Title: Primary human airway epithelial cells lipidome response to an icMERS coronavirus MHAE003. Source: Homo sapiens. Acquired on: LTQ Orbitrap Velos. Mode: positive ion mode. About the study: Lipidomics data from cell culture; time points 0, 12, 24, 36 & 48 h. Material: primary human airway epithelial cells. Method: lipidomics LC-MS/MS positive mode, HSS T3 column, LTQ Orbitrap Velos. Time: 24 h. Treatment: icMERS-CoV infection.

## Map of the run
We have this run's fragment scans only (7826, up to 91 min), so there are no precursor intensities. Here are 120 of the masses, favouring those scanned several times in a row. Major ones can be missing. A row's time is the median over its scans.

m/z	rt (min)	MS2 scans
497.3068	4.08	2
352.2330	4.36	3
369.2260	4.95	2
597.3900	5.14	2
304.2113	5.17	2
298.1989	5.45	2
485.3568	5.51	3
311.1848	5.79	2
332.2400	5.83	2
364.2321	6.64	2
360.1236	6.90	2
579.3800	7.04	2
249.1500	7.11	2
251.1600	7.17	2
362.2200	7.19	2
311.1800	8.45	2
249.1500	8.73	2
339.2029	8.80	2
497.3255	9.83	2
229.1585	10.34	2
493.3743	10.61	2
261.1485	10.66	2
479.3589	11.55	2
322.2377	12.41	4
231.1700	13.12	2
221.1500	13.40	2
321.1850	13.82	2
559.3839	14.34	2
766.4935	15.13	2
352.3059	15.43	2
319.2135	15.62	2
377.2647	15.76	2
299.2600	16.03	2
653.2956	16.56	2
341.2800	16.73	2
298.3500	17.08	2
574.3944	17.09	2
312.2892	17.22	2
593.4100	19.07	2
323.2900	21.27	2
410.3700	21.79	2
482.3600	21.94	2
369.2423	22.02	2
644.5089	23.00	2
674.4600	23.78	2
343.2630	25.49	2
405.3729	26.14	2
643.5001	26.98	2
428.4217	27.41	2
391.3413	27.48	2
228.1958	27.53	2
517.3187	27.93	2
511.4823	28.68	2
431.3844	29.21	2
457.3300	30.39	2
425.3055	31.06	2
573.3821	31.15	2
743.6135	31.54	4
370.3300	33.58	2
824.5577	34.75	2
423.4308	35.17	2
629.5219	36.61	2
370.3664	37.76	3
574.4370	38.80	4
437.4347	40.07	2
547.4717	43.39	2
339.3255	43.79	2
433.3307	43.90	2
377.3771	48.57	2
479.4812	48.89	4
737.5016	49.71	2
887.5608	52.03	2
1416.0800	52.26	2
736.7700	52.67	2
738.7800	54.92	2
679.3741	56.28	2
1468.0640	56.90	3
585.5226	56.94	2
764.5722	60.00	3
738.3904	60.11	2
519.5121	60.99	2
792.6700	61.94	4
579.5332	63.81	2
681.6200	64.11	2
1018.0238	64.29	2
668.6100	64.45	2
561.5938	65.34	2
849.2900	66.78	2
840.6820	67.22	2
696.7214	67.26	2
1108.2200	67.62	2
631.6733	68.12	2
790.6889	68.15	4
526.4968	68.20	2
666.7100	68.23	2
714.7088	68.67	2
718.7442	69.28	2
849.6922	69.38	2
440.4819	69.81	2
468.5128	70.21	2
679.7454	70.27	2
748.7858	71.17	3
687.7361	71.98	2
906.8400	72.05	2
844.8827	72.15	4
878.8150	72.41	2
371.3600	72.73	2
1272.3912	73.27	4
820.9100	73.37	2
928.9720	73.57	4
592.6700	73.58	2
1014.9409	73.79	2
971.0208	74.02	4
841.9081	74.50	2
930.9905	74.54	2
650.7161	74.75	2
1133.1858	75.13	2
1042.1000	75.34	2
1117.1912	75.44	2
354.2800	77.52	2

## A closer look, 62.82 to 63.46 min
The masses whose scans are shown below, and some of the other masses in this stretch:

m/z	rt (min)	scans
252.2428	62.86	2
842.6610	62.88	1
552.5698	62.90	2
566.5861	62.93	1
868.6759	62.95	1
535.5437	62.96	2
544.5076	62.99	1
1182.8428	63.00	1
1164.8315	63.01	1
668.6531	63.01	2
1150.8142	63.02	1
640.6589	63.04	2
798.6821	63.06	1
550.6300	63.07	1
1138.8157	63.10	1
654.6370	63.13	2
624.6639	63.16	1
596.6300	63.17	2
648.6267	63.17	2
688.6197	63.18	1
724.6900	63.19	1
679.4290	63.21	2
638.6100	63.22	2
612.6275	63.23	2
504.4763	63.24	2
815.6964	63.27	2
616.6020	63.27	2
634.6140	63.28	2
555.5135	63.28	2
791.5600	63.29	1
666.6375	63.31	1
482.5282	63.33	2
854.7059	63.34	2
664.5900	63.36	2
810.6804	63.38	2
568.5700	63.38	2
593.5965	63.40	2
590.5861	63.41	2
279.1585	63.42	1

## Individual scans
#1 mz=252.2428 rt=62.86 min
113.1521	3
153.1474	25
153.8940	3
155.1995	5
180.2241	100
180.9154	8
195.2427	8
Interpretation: Ion formula C15H30N3+; adduct and structure open. A better scan would help confirm this. Much of the strong signal is not assigned to this ion.

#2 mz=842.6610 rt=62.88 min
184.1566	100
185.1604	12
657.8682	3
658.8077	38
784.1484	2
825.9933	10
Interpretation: Tentative composition C48H93NO8P+. A better scan would help confirm this. Much of the strong signal is not assigned to this ion.

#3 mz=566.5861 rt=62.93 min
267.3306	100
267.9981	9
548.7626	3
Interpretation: Tentative composition C37H76NO2+. Much of the strong signal is not assigned to this ion.

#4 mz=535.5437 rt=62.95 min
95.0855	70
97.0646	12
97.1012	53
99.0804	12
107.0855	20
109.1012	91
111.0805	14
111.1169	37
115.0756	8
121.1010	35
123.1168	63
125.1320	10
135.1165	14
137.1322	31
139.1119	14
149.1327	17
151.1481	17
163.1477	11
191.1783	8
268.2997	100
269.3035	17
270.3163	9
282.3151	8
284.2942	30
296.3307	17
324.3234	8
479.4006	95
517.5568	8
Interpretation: Tentative composition C36H71O2+. Another ion of the same compound would help confirm this. Estimated probability 0.65.
Peak assignments:
- m/z 191.1783 C14H23+
- m/z 163.1477 C12H19+
- m/z 151.1481 C11H19+
- m/z 149.1327 C11H17+
- m/z 139.1119 C9H15O+
- m/z 137.1322 C10H17+
- m/z 135.1165 C10H15+
- m/z 125.1320 C9H17+
- m/z 123.1168 C9H15+
- m/z 121.1010 C9H13+
- m/z 115.0756 C6H11O2+
- m/z 111.1169 C8H15+
- m/z 111.0805 C7H11O+
- m/z 109.1012 C8H13+
- m/z 107.0855 C8H11+
- m/z 99.0804 C6H11O+
- m/z 97.1012 C7H13+
- m/z 97.0646 C6H9O+
- m/z 95.0855 C7H11+

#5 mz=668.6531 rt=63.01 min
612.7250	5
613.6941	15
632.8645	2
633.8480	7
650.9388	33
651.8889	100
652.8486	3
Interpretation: Likely inorganic or metal-containing ion. Estimated probability 0.80.

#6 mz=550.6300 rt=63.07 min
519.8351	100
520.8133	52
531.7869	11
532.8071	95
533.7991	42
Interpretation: Likely inorganic or metal-containing ion. Estimated probability 0.65.

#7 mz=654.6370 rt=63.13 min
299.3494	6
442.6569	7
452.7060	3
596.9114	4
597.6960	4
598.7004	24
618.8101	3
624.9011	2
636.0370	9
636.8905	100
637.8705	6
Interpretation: Tentative composition C41H84NO4+. A better scan would help confirm this. Much of the strong signal is not assigned to this ion.

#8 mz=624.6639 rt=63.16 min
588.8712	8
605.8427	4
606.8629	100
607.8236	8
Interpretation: Likely inorganic or metal-containing ion. A better scan would help confirm this. Estimated probability 0.76.

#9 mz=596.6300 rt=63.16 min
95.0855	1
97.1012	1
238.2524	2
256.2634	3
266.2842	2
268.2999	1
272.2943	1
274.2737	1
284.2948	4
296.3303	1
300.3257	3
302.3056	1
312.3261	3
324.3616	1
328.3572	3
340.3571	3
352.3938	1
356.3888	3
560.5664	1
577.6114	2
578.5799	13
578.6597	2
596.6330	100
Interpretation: Likely inorganic or metal-containing ion. A better scan would help confirm this. Estimated probability 0.68.

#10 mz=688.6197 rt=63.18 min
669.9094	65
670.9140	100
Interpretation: Likely inorganic or metal-containing ion. Estimated probability 0.80.

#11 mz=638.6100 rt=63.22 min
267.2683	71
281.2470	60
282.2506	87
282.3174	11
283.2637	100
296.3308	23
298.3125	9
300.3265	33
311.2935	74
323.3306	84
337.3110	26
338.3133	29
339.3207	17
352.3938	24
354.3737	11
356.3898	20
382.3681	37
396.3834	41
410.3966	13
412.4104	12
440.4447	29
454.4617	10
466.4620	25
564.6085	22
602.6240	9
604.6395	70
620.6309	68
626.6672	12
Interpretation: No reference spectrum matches. Formula: undetermined. Precursor loses C2H2O3 to 564.6085.

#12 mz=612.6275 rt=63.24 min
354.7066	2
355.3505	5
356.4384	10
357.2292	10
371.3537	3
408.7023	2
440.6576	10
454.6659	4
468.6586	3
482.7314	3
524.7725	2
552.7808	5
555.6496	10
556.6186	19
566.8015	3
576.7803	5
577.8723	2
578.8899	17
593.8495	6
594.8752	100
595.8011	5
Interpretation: Likely inorganic or metal-containing ion. Estimated probability 0.65.

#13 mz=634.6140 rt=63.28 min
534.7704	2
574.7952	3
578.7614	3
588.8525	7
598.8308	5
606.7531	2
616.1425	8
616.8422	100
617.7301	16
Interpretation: Likely inorganic or metal-containing ion. Estimated probability 0.65.

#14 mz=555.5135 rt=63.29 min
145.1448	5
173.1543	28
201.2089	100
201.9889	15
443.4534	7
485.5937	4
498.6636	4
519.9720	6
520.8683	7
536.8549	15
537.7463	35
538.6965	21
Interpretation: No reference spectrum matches. Formula: undetermined. Fragments with one fitting formula: 173.1543 C10H21O2+, 145.1448 C6H17N4+.

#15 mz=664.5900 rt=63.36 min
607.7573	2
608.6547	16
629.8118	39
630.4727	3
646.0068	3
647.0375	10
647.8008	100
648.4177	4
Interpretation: Likely inorganic or metal-containing ion. Estimated probability 0.65.

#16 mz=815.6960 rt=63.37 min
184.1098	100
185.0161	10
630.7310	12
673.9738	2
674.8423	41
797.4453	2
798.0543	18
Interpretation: Likely the lipid SM 42:1;O2 (C47H96N2O6P, [M]+). Estimated probability 0.74.
Peak assignments:
- m/z 184.1098 C6H19NO3P+

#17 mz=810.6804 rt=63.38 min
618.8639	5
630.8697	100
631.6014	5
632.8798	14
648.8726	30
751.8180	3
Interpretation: Tentative composition C48H92NO8+. Much of the strong signal is not assigned to this ion.

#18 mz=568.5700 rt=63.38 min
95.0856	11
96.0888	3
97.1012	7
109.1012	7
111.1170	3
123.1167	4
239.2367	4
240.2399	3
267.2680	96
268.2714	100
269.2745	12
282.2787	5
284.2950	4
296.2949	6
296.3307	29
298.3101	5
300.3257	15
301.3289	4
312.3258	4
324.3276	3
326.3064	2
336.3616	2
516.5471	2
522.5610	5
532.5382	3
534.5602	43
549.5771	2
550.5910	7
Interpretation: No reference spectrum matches. Formula: undetermined. Fragments with one fitting formula: 109.1012 C8H13+, 97.1012 C7H13+, 95.0856 C7H11+.

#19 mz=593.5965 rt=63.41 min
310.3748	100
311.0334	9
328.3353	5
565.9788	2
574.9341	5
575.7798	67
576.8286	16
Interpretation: Likely inorganic or metal-containing ion. Estimated probability 0.65.

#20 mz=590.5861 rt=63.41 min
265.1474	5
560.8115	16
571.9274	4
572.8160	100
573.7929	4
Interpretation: Ion formula C39H76NO2+; adduct and structure open. A better scan would help confirm this. Much of the strong signal is not assigned to this ion.

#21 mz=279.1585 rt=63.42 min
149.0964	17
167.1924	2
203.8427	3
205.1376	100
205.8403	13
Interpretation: Ion formula C16H23O4+; adduct and structure open. A better scan would help confirm this. Much of the strong signal is not assigned to this ion.

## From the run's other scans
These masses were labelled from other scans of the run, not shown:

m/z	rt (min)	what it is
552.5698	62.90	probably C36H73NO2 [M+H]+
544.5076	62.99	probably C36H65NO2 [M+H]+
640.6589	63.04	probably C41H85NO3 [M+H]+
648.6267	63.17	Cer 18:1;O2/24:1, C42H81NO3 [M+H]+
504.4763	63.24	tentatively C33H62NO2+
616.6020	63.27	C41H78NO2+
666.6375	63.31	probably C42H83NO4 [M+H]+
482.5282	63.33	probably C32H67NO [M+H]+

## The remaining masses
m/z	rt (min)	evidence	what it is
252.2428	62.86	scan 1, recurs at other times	probably C15H30N3+ (the spectrum may be mixed) (perhaps background, or a peak's tail)
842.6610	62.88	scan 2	tentatively C48H93NO8P+ (the spectrum may be mixed)
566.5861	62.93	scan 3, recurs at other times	tentatively C37H76NO2+ (the spectrum may be mixed) (perhaps background, or a peak's tail)
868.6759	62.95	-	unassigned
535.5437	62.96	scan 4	tentatively C36H71O2+
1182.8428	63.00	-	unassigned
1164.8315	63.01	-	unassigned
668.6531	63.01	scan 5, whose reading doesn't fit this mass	unassigned
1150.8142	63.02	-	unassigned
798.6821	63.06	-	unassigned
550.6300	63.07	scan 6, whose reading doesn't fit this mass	unassigned
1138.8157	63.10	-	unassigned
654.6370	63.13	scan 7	tentatively C41H84NO4+ (the spectrum may be mixed)
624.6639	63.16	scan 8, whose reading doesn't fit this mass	unassigned
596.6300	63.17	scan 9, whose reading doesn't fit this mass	unassigned
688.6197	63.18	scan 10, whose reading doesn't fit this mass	unassigned
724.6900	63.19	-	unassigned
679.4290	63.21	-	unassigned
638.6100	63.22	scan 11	unassigned
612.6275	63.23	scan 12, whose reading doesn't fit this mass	unassigned
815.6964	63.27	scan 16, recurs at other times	likely SM 42:1;O2, C47H96N2O6P [M]+ (perhaps background, or a peak's tail)
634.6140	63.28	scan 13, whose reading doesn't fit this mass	unassigned
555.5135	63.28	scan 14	unassigned
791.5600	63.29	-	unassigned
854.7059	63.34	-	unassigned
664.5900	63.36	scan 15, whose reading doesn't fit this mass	unassigned
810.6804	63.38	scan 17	tentatively C48H92NO8+ (the spectrum may be mixed)
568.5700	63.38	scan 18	unassigned
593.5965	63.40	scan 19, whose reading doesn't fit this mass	unassigned
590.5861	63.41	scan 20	probably C39H76NO2+ (the spectrum may be mixed)
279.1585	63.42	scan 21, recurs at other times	probably C16H23O4+ (the spectrum may be mixed) (perhaps background, or a peak's tail)